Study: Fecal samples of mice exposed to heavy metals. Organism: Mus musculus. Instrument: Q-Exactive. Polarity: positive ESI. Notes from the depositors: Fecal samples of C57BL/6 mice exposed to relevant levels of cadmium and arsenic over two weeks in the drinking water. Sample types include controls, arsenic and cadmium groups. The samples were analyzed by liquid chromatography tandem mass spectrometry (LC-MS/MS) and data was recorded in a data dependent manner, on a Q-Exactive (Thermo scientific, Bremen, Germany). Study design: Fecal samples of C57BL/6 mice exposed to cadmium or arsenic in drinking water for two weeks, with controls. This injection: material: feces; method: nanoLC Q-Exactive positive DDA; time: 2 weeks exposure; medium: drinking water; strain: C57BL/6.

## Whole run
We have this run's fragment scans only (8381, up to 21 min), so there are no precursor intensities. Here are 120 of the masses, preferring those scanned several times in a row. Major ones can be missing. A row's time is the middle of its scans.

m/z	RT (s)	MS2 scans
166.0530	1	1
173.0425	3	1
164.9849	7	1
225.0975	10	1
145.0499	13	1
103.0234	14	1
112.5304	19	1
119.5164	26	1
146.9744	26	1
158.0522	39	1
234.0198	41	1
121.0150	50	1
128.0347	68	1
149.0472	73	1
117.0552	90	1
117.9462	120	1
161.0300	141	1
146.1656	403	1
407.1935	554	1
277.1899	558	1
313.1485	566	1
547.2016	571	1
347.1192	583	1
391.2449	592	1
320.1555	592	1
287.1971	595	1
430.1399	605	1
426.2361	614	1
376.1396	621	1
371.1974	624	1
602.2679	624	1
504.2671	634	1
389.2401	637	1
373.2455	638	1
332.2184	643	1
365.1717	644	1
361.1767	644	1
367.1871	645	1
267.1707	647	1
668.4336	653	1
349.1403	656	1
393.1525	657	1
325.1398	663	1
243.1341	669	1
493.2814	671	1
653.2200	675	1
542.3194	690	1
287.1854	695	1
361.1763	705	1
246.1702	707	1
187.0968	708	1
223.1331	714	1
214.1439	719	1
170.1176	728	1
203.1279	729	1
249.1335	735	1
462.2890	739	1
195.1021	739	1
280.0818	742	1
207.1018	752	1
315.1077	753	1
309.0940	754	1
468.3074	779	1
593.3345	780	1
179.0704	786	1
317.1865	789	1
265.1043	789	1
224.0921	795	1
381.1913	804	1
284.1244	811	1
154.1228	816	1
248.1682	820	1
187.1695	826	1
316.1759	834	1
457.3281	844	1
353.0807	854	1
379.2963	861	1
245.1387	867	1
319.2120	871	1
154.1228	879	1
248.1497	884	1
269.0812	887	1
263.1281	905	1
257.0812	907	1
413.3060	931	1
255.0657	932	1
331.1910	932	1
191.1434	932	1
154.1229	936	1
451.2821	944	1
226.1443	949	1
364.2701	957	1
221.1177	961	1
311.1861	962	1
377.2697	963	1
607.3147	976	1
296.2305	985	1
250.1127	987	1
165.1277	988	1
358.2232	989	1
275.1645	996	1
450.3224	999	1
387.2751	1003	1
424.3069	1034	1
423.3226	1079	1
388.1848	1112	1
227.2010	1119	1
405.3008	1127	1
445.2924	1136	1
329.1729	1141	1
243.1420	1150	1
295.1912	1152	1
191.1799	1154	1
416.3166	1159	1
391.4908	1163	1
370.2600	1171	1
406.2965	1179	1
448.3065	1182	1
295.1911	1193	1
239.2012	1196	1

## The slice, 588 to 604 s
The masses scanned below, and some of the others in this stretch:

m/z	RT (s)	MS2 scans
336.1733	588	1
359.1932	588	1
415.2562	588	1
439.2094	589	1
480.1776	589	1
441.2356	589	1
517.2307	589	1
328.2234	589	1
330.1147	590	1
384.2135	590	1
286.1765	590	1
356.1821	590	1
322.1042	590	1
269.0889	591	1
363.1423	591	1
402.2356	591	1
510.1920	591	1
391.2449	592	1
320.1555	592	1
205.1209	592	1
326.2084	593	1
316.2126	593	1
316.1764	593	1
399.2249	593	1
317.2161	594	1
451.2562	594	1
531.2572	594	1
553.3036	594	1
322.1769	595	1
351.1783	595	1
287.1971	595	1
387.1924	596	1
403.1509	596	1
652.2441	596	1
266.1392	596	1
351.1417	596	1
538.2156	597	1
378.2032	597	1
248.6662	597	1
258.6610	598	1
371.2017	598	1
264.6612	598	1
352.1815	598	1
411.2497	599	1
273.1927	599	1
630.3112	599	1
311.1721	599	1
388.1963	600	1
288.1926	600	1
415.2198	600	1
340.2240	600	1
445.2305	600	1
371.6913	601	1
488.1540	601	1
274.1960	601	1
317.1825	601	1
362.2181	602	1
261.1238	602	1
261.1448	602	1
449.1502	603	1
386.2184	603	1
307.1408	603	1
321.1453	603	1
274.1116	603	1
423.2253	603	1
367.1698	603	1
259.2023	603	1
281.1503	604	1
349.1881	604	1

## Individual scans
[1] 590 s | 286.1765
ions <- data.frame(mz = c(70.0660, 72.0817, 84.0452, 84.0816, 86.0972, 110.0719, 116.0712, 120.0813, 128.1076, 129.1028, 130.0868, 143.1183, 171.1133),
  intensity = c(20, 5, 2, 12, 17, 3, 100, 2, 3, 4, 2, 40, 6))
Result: [M+H]+ of C13H23N3O4; a weak lead is Ala-Val-Pro, CC(N)C(=O)NC(C(=O)N1CCCC1C(=O)O)C(C)C or something close to it. (p = 0.51).
Peak formulas, by exact mass: m/z 171.1133 C8H15N2O2+ loss of C5H9NO2 | m/z 143.1183 C7H15N2O+ loss of C6H9NO3 | m/z 116.0712 C5H10NO2+ loss of C8H14N2O2 | m/z 86.0972 C5H12N+ | m/z 84.0816 C5H10N+ | m/z 72.0817 C4H10N+ | m/z 70.0660 C4H8N+

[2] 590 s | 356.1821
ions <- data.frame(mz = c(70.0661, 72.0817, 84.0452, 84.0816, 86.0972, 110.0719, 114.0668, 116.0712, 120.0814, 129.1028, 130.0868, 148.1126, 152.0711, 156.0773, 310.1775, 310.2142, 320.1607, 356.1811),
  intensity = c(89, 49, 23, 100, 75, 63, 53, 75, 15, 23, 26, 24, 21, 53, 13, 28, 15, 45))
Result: The ion is C16H26N3O6+. (p = 0.98).
Peak formulas, by exact mass: m/z 356.1811 precursor | m/z 310.1775 C15H24N3O4+ loss of CH2O2 | m/z 156.0773 C6H10N3O2+ | m/z 152.0711 C8H10NO2+ | m/z 148.1126 C10H14N+ | m/z 130.0868 C6H12NO2+ | m/z 129.1028 C6H13N2O+ | m/z 120.0814 C8H10N+ | m/z 116.0712 C5H10NO2+ | m/z 114.0668 C4H8N3O+ | m/z 110.0719 C5H8N3+ | m/z 86.0972 C5H12N+ | m/z 84.0816 C5H10N+ | m/z 84.0452 C4H6NO+ | m/z 72.0817 C4H10N+ | m/z 70.0661 C4H8N+

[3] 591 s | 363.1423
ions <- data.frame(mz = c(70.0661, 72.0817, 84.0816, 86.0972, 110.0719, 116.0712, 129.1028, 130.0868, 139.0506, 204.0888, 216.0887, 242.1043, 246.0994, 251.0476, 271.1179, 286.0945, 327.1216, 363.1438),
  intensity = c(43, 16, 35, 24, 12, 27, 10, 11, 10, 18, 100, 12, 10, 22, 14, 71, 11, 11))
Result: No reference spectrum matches. Candidate ion formulas, none certain: C15H19N6O5+ 0.33. Mass differences fit 2 H2O to 327.1216. By mass alone: 139.0506 C6H7N2O2+, 130.0868 C6H12NO2+, 129.1028 C6H13N2O+, 116.0712 C5H10NO2+, 110.0719 C5H8N3+, 86.0972 C5H12N+, 84.0816 C5H10N+, 72.0817 C4H10N+, 70.0661 C4H8N+.

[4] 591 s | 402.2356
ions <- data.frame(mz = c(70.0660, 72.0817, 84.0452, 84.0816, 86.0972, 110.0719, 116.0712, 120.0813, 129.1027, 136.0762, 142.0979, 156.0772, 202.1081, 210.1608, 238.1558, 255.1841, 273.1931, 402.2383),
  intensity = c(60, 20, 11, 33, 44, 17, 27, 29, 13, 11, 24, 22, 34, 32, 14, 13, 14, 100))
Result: Ion C17H32N5O6+, likely [M+H]+ of C17H31N5O6; structure open. (p = 0.84). Likely class: Polypeptides. This scan alone may not settle the call.
Peak formulas, by exact mass: m/z 402.2383 precursor | m/z 273.1931 C12H25N4O3+ loss of C5H7NO3 | m/z 238.1558 C12H20N3O2+ loss of C5H12N2O4 | m/z 210.1608 C11H20N3O+ loss of C6H12N2O5 | m/z 202.1081 C9H16NO4+ | m/z 156.0772 C6H10N3O2+ | m/z 142.0979 C6H12N3O+ | m/z 136.0762 C8H10NO+ | m/z 129.1027 C6H13N2O+ | m/z 120.0813 C8H10N+ | m/z 116.0712 C5H10NO2+ | m/z 110.0719 C5H8N3+ | m/z 86.0972 C5H12N+ | m/z 84.0816 C5H10N+ | m/z 84.0452 C4H6NO+ | m/z 72.0817 C4H10N+ | m/z 70.0660 C4H8N+

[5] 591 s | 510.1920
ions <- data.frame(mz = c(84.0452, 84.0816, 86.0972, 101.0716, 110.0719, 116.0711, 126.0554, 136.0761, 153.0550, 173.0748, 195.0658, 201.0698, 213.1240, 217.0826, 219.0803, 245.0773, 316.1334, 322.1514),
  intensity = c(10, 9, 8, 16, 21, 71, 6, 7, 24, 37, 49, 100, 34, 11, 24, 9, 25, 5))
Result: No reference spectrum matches. Candidate ion formulas, none certain: C23H32N3O8S+ 0.20. By mass alone: 126.0554 C6H8NO2+, 116.0711 C5H10NO2+, 110.0719 C5H8N3+, 101.0716 C4H9N2O+, 86.0972 C5H12N+, 84.0816 C5H10N+, 84.0452 C4H6NO+.

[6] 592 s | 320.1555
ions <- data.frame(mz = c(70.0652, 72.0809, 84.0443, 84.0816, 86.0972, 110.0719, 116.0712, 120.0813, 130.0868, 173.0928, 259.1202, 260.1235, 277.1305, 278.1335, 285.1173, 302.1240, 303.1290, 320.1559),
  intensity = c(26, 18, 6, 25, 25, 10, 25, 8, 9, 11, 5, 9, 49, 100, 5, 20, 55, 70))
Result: Ion formula probably C14H19N6O3+. The selected precursor is its M+1 isotope peak. (p = 0.68)

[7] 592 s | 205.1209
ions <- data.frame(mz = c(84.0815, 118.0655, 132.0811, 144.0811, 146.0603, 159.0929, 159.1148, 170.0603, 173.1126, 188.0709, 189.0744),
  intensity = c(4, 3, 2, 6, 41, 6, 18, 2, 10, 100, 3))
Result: Ion formula probably C11H18NaO2+. Another ion of the same compound would help confirm this. Some main peaks are unassigned, so the spectrum may be mixed.

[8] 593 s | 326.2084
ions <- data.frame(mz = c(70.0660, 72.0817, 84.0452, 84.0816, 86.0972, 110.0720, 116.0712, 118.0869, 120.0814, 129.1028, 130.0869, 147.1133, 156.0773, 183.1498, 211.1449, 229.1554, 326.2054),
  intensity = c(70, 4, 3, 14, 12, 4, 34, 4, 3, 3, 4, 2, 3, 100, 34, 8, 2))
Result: Ion C16H28N3O4+, likely [M+H]+ of C16H27N3O4; structure open. (p = 0.98).
Possible structures for C16H27N3O4 [M+H]+ (probability): Pro-Ile-Pro, CCC(C)C(NC(=O)C1CCCN1)C(=O)N1CCCC1C(=O)O: 8% | Ile-Pro-Pro, CCC(C)C(N)C(=O)N1CCCC1C(=O)N1CCCC1C(=O)O: 8% | not listed: 84%
Peak formulas, by exact mass: m/z 326.2054 precursor | m/z 229.1554 C11H21N2O3+ loss of C5H7NO | m/z 211.1449 C11H19N2O2+ loss of C5H9NO2 | m/z 183.1498 C10H19N2O+ loss of C6H9NO3 | m/z 130.0869 C6H12NO2+ loss of C10H16N2O2 | m/z 116.0712 C5H10NO2+ | m/z 110.0720 C5H8N3+ | m/z 86.0972 C5H12N+ | m/z 84.0816 C5H10N+ | m/z 72.0817 C4H10N+ | m/z 70.0660 C4H8N+

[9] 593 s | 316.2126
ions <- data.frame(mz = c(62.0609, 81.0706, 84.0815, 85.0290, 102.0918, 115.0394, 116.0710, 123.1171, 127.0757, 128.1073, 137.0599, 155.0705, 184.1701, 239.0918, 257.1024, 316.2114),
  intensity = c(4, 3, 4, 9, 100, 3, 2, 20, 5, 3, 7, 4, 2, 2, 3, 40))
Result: Ion C16H30NO5+, likely [M+H]+ of C16H29NO5; structure open. (p = 0.84).
Possible structures for C16H29NO5 [M+H]+ (probability): CC1(C)CC(OC(=O)CCCC(=O)O)CC(C)(C)N1CCO (in silico): 5% | COC(=O)CCC(=O)OCCN1C(C)(C)CC(O)CC1(C)C: 3% | COC(=O)CCC(=O)OC1CC(C)(C)N(CCO)C(C)(C)C1 (in silico): 3% | not listed: 89%
Peak formulas, by exact mass: m/z 316.2114 precursor | m/z 137.0599 C8H9O2+ | m/z 127.0757 C7H11O2+ loss of C9H19NO3 | m/z 123.1171 C9H15+ loss of C7H15NO5 | m/z 102.0918 C5H12NO+ | m/z 85.0290 C4H5O2+ | m/z 84.0815 C5H10N+ | m/z 62.0609 C2H8NO+

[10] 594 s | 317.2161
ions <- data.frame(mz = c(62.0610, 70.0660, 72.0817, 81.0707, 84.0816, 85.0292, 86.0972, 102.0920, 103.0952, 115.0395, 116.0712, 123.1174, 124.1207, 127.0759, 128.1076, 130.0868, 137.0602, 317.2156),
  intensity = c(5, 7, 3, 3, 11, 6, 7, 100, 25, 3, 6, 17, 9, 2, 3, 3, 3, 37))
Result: Ion C16H30NO5+, likely [M+H]+ of C16H29NO5; structure open. The selected precursor is its M+1 isotope peak. (p = 0.74)

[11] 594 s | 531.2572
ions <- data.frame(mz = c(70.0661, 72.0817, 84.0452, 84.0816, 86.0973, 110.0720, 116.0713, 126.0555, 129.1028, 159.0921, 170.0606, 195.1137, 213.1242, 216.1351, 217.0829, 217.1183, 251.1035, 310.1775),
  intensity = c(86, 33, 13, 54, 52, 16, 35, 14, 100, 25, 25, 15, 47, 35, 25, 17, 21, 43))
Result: Ion formula probably C25H35N6O7+. (p = 0.51).
Possible structures for C25H34N6O7 [M+H]+ (probability): NCCCCC1NC(=O)C(CO)NC(=O)C(CCC(=O)O)NC(=O)C(Cc2c[nH]c3ccccc23)NC1=O (in silico): 13% | not listed: 87%
Peak formulas, by exact mass: m/z 310.1775 C15H24N3O4+ | m/z 251.1035 C12H15N2O4+ | m/z 217.0829 C8H13N2O5+ | m/z 216.1351 C9H18N3O3+ | m/z 213.1242 C10H17N2O3+ | m/z 195.1137 C10H15N2O2+ | m/z 170.0606 C11H8NO+ | m/z 159.0921 C10H11N2+ | m/z 129.1028 C6H13N2O+ | m/z 126.0555 C6H8NO2+ | m/z 116.0713 C5H10NO2+ | m/z 110.0720 C5H8N3+ | m/z 86.0973 C5H12N+ | m/z 84.0816 C5H10N+ | m/z 84.0452 C4H6NO+ | m/z 72.0817 C4H10N+ | m/z 70.0661 C4H8N+

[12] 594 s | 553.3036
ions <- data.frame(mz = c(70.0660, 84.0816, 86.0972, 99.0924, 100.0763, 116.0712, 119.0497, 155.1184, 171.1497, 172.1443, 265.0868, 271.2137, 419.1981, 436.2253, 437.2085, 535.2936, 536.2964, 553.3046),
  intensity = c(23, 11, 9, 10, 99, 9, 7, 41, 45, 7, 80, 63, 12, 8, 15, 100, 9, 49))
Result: The ion is C30H41N4O6+. This scan alone may not settle the call. (p = 0.91).
Peak formulas, by exact mass: m/z 553.3046 precursor | m/z 535.2936 C30H39N4O5+ loss of H2O | m/z 437.2085 C25H29N2O5+ loss of C5H12N2O | m/z 436.2253 C25H30N3O4+ loss of C5H11NO2 | m/z 419.1981 C25H27N2O4+ loss of C5H14N2O2 | m/z 271.2137 C13H27N4O2+ | m/z 265.0868 C17H13O3+ | m/z 171.1497 C9H19N2O+ | m/z 155.1184 C8H15N2O+ | m/z 119.0497 C8H7O+ | m/z 116.0712 C5H10NO2+ | m/z 100.0763 C5H10NO+ | m/z 99.0924 C5H11N2+ | m/z 86.0972 C5H12N+ | m/z 84.0816 C5H10N+ | m/z 70.0660 C4H8N+

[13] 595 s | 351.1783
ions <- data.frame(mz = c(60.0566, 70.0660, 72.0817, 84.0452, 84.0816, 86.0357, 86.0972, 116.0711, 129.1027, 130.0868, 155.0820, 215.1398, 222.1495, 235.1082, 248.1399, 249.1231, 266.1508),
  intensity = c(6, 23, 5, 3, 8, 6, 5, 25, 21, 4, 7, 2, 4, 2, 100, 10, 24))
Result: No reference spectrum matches. Candidate ion formulas, none certain: C15H23N6O4+ 0.23. By mass alone: 129.1027 C6H13N2O+, 116.0711 C5H10NO2+, 84.0816 C5H10N+, 70.0660 C4H8N+.

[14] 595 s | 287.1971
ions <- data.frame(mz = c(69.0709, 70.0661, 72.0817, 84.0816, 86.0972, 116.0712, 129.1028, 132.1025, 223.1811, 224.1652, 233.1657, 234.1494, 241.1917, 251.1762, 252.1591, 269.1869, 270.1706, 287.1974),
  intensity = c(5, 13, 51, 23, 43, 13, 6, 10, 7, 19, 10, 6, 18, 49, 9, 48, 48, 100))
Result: Tentatively the lipid FA 10:2;O3 amide of putrescine (C14H26N2O4, [M+H]+). (p = 0.74).
Peak formulas, by exact mass: m/z 287.1974 precursor | m/z 270.1706 C14H24NO4+ loss of NH3 | m/z 269.1869 C14H25N2O3+ loss of H2O | m/z 251.1762 C14H23N2O2+ loss of 2 H2O | m/z 241.1917 C13H25N2O2+ loss of CH2O2 | m/z 234.1494 C14H20NO2+ loss of 2 H2O + NH3 | m/z 233.1657 C14H21N2O+ loss of 3 H2O | m/z 224.1652 C13H22NO2+ loss of CH5NO2 | m/z 223.1811 C13H23N2O+ loss of CH2O2 + H2O | m/z 132.1025 C6H14NO2+ loss of C8H13NO2 | m/z 129.1028 C6H13N2O+ loss of C8H14O3 | m/z 116.0712 C5H10NO2+ loss of C9H17NO2 | m/z 86.0972 C5H12N+ | m/z 84.0816 C5H10N+ | m/z 72.0817 C4H10N+ | m/z 70.0661 C4H8N+ | m/z 69.0709 C5H9+

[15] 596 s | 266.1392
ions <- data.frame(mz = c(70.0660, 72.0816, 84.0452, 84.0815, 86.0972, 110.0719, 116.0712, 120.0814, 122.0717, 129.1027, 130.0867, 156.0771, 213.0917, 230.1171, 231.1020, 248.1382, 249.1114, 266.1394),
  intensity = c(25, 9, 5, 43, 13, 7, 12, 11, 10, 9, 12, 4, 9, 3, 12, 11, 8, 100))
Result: The ion is C14H20NO4+. (p = 0.96).
Peak formulas, by exact mass: m/z 266.1394 precursor | m/z 231.1020 C14H15O3+ loss of H2O + NH3 | m/z 213.0917 C14H13O2+ loss of 2 H2O + NH3 | m/z 130.0867 C6H12NO2+ loss of C8H8O2 | m/z 120.0814 C8H10N+ loss of C6H10O4 | m/z 116.0712 C5H10NO2+ loss of C9H10O2 | m/z 86.0972 C5H12N+ loss of C9H8O4 | m/z 84.0815 C5H10N+ loss of C9H10O4 | m/z 84.0452 C4H6NO+ loss of C10H14O3 | m/z 72.0816 C4H10N+ loss of C10H10O4 | m/z 70.0660 C4H8N+ loss of C10H12O4

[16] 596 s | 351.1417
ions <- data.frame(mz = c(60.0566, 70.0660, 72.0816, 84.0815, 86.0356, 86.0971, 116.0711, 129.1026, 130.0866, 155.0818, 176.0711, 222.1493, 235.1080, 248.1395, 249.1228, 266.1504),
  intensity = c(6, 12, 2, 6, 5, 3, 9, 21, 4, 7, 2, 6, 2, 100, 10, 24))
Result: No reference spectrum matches. Candidate ion formulas, none certain: C14H19N6O5+ 0.37. By mass alone: 129.1026 C6H13N2O+, 116.0711 C5H10NO2+, 84.0815 C5H10N+, 70.0660 C4H8N+.

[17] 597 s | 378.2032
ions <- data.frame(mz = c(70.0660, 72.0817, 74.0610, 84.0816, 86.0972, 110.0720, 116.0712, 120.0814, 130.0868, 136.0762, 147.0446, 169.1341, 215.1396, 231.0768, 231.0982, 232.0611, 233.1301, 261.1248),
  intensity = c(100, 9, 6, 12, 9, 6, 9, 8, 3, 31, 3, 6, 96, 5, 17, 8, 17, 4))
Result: [M+H]+ of C19H27N3O5; a weak lead is Tyr-Pro-Val, CC(C)C(NC(=O)C1CCCN1C(=O)C(N)Cc1ccc(O)cc1)C(=O)O or something close to it. (p = 0.52).
Possible structures for C19H27N3O5 [M+H]+ (probability): Tyr-Pro-Val, CC(C)C(NC(=O)C1CCCN1C(=O)C(N)Cc1ccc(O)cc1)C(=O)O: 36% | not listed: 64%
Peak formulas, by exact mass: m/z 261.1248 C14H17N2O3+ loss of C5H11NO2 | m/z 233.1301 C13H17N2O2+ loss of C6H11NO3 | m/z 232.0611 C12H10NO4+ loss of C7H18N2O | m/z 231.0982 C9H15N2O5+ loss of C10H13N | m/z 231.0768 C12H11N2O3+ loss of C7H17NO2 | m/z 215.1396 C10H19N2O3+ loss of C9H9NO2 | m/z 169.1341 C9H17N2O+ | m/z 136.0762 C8H10NO+ | m/z 120.0814 C8H10N+ | m/z 116.0712 C5H10NO2+ | m/z 110.0720 C5H8N3+ | m/z 86.0972 C5H12N+ | m/z 84.0816 C5H10N+ | m/z 74.0610 C3H8NO+ | m/z 72.0817 C4H10N+ | m/z 70.0660 C4H8N+

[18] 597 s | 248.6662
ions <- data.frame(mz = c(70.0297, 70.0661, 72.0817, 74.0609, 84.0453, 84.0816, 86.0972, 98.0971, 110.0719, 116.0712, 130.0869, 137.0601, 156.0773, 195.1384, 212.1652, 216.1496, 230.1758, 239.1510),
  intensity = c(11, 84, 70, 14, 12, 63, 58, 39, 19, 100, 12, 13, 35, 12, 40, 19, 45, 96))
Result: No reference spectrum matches. No formula scored well.

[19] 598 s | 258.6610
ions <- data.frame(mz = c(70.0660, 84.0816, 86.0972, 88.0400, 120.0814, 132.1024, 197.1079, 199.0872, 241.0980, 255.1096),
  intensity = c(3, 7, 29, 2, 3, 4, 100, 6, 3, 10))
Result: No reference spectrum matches. No formula scored well.

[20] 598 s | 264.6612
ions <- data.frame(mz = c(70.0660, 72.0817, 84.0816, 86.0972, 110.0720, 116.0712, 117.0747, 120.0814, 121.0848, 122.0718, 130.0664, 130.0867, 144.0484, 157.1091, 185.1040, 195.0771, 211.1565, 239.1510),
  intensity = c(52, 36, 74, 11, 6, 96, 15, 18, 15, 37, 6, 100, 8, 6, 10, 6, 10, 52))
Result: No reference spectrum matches. No formula scored well.

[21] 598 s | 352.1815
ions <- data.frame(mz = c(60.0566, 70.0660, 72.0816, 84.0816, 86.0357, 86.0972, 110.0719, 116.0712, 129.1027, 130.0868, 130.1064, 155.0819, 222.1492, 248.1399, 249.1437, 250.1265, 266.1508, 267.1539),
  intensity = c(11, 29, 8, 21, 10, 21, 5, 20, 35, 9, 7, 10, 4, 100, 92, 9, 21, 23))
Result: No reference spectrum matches. No formula scored well. By mass alone: 130.0868 C6H12NO2+, 129.1027 C6H13N2O+, 116.0712 C5H10NO2+, 110.0719 C5H8N3+, 86.0972 C5H12N+, 84.0816 C5H10N+, 72.0816 C4H10N+, 70.0660 C4H8N+.

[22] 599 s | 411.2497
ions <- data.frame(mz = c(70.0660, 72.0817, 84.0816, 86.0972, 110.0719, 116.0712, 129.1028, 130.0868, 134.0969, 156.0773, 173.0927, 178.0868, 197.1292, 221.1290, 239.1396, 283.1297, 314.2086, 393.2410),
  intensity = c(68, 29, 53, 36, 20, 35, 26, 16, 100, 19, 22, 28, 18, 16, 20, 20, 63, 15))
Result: Ion formula probably C21H35N2O6+. (p = 0.77).
Peak formulas, by exact mass: m/z 393.2410 C21H33N2O5+ loss of H2O | m/z 283.1297 C13H19N2O5+ loss of C8H16O | m/z 239.1396 C12H19N2O3+ loss of C9H16O3 | m/z 221.1290 C12H17N2O2+ loss of C9H18O4 | m/z 197.1292 C10H17N2O2+ | m/z 178.0868 C10H12NO2+ | m/z 173.0927 C7H13N2O3+ | m/z 134.0969 C9H12N+ | m/z 130.0868 C6H12NO2+ | m/z 129.1028 C6H13N2O+ | m/z 116.0712 C5H10NO2+ | m/z 86.0972 C5H12N+ | m/z 84.0816 C5H10N+ | m/z 72.0817 C4H10N+ | m/z 70.0660 C4H8N+

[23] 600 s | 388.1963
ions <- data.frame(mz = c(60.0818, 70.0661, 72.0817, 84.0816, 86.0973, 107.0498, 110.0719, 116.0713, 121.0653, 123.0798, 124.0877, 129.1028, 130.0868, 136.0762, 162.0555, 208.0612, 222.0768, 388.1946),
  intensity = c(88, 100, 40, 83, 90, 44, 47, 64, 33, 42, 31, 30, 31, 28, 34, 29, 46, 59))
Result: Ion formula probably C21H27N2O5+. The selected precursor is its M+1 isotope peak. (p = 0.65)

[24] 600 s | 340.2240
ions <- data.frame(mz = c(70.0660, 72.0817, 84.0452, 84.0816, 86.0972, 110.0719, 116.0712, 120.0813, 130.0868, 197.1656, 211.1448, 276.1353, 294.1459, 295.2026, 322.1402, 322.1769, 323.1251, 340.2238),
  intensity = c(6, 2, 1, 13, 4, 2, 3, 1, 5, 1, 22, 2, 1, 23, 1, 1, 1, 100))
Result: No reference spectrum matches. Candidate ion formulas, none certain: C17H30N3O4+ 0.70. The first would be C17H29N3O4 as [M+H]+. Under C17H30N3O4+: assigned product ions: 295.2026 C16H27N2O3+, 211.1448 C11H19N2O2+, 197.1656 C11H21N2O+, 130.0868 C6H12NO2+, 120.0813 C8H10N+, 116.0712 C5H10NO2+, 110.0719 C5H8N3+, 86.0972 C5H12N+, 84.0816 C5H10N+, 84.0452 C4H6NO+, 72.0817 C4H10N+, 70.0660 C4H8N+. Mass differences fit CH3NO to 295.2026.

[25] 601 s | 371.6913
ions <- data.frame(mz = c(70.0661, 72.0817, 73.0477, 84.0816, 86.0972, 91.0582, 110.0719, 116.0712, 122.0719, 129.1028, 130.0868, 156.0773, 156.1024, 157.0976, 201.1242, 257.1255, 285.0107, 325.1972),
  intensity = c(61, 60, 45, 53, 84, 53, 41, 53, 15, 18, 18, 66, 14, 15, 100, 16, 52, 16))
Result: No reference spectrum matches. No formula scored well. By mass alone: 156.1024 C8H14NO2+, 156.0773 C6H10N3O2+, 130.0868 C6H12NO2+, 129.1028 C6H13N2O+, 122.0719 C6H8N3+, 116.0712 C5H10NO2+, 110.0719 C5H8N3+, 86.0972 C5H12N+, 84.0816 C5H10N+, 72.0817 C4H10N+, 70.0661 C4H8N+.

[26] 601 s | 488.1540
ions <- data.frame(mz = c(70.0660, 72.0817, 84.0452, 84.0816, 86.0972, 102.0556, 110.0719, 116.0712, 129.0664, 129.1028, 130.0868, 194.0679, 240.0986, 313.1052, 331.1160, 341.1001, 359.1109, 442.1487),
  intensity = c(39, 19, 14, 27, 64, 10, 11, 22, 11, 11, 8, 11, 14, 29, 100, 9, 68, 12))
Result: Ion formula probably C20H22N7O8+. (p = 0.59).
Peak formulas, by exact mass: m/z 442.1487 C19H20N7O6+ loss of CH2O2 | m/z 359.1109 C15H15N6O5+ loss of C5H7NO3 | m/z 240.0986 C10H14N3O4+ | m/z 130.0868 C6H12NO2+ | m/z 129.1028 C6H13N2O+ | m/z 129.0664 C5H9N2O2+ | m/z 116.0712 C5H10NO2+ | m/z 110.0719 C5H8N3+ | m/z 102.0556 C4H8NO2+ | m/z 86.0972 C5H12N+ | m/z 84.0816 C5H10N+ | m/z 84.0452 C4H6NO+ | m/z 72.0817 C4H10N+ | m/z 70.0660 C4H8N+

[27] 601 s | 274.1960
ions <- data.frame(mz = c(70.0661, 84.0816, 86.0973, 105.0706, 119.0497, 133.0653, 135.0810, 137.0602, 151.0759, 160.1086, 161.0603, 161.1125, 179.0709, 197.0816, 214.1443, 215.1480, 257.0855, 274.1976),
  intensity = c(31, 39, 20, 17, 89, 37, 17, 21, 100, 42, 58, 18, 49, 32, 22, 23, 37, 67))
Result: Ion C12H25N4O3+, likely [M+H]+ of C12H24N4O3; structure open. The selected precursor is its M+1 isotope peak. (p = 0.73)

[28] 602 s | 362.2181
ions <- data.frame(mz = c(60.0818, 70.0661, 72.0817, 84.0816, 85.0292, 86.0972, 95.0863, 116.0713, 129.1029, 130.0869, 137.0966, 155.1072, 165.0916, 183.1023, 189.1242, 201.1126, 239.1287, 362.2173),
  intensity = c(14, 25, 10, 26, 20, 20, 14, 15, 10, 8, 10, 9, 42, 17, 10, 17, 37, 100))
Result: Probably CAR 10:1;O3, C17H31NO7, as [M+H]+. (p = 0.86).
Peak formulas, by exact mass: m/z 362.2173 precursor | m/z 201.1126 C10H17O4+ loss of C7H15NO3 | m/z 183.1023 C10H15O3+ loss of C7H17NO4 | m/z 165.0916 C10H13O2+ | m/z 155.1072 C9H15O2+ | m/z 137.0966 C9H13O+ | m/z 130.0869 C6H12NO2+ | m/z 116.0713 C5H10NO2+ | m/z 95.0863 C7H11+ | m/z 86.0972 C5H12N+ | m/z 85.0292 C4H5O2+ | m/z 84.0816 C5H10N+ | m/z 72.0817 C4H10N+ | m/z 70.0661 C4H8N+ | m/z 60.0818 C3H10N+

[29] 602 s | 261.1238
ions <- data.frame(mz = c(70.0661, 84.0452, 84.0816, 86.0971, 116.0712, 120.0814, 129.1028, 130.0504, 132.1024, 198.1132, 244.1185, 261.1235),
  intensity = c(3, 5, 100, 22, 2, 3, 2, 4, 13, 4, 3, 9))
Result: The ion is C14H17N2O3+. (p = 0.97).
Peak formulas, by exact mass: m/z 261.1235 precursor | m/z 86.0971 C5H12N+ loss of C9H5NO3 | m/z 84.0816 C5H10N+ loss of C9H7NO3 | m/z 84.0452 C4H6NO+ loss of C10H11NO2

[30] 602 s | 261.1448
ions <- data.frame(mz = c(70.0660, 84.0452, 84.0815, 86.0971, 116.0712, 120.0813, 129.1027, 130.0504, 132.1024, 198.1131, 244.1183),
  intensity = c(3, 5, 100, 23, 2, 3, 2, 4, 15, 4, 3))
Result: [M+H]+ of C11H20N2O5; best candidate, uncertain: 6-amino-2-(4-carboxybutanoylamino)hexanoic acid, NCCCCC(NC(=O)CCCC(=O)O)C(=O)O. (p = 0.51).
Possible structures for C11H20N2O5 [M+H]+ (probability): 6-amino-2-(4-carboxybutanoylamino)hexanoic acid, NCCCCC(NC(=O)CCCC(=O)O)C(=O)O: 51% | 2-amino-6-(4-carboxybutanoylamino)hexanoic acid, NC(CCCCNC(=O)CCCC(=O)O)C(=O)O: 4% | not listed: 45%
Peak formulas, by exact mass: m/z 198.1131 C10H16NO3+ loss of CH5NO2 | m/z 132.1024 C6H14NO2+ loss of C5H7NO3 | m/z 86.0971 C5H12N+ loss of C6H9NO5 | m/z 84.0815 C5H10N+ loss of C6H11NO5 | m/z 84.0452 C4H6NO+ loss of C7H15NO4

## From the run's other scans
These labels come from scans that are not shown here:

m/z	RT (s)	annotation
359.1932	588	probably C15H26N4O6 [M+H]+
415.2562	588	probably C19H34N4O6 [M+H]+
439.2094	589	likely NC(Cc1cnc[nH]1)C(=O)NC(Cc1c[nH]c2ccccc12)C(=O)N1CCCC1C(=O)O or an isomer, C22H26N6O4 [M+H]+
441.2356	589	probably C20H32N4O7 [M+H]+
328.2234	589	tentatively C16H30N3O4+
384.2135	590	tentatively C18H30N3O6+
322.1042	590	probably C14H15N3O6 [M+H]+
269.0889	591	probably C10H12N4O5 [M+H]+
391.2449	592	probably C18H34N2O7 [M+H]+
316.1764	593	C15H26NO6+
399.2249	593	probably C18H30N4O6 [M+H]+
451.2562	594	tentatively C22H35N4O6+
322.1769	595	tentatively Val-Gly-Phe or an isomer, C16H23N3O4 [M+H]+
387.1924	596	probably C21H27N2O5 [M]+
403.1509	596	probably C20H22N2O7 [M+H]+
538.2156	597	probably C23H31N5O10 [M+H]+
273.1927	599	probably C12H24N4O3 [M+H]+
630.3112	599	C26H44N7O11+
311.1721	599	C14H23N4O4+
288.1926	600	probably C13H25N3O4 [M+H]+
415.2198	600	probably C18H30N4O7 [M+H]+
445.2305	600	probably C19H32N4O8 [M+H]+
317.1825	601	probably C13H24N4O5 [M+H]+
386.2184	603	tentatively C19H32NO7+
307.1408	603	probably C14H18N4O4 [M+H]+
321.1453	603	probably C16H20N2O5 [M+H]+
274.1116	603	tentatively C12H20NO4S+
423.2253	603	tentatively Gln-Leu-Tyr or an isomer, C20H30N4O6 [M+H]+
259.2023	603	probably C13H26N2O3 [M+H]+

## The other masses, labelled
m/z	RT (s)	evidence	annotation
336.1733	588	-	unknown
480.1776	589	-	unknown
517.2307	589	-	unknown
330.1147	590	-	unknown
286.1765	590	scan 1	tentatively Ala-Val-Pro or an isomer, C13H23N3O4 [M+H]+
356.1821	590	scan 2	C16H26N3O6+
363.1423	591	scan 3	unknown
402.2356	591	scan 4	probably C17H31N5O6 [M+H]+
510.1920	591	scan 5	unknown
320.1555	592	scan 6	perhaps an isotope peak of C14H19N6O3+
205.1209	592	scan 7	tentatively C11H18NaO2+ (the spectrum may be mixed)
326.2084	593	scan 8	probably C16H27N3O4 [M+H]+
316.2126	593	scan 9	probably C16H29NO5 [M+H]+
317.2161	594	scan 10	perhaps an isotope peak of C16H30NO5+
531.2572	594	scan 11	tentatively C25H35N6O7+
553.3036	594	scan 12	probably C30H41N4O6+
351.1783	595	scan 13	unknown
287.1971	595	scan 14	tentatively FA 10:2;O3 amide of putrescine, C14H26N2O4 [M+H]+
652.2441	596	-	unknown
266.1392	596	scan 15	C14H20NO4+
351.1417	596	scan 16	unknown
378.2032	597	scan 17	tentatively Tyr-Pro-Val or an isomer, C19H27N3O5 [M+H]+
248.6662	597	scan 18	unknown
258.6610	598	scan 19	unknown
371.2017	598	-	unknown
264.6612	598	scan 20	unknown
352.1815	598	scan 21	unknown
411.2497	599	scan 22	tentatively C21H35N2O6+
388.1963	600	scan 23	perhaps an isotope peak of C21H27N2O5+
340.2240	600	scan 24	unknown
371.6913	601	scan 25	unknown
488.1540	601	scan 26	tentatively C20H22N7O8+
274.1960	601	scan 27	perhaps an isotope peak of C12H25N4O3+
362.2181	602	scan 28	likely CAR 10:1;O3, C17H31NO7 [M+H]+
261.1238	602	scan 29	C14H17N2O3+
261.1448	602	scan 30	tentatively 6-amino-2-(4-carboxybutanoylamino)hexanoic acid, C11H20N2O5 [M+H]+
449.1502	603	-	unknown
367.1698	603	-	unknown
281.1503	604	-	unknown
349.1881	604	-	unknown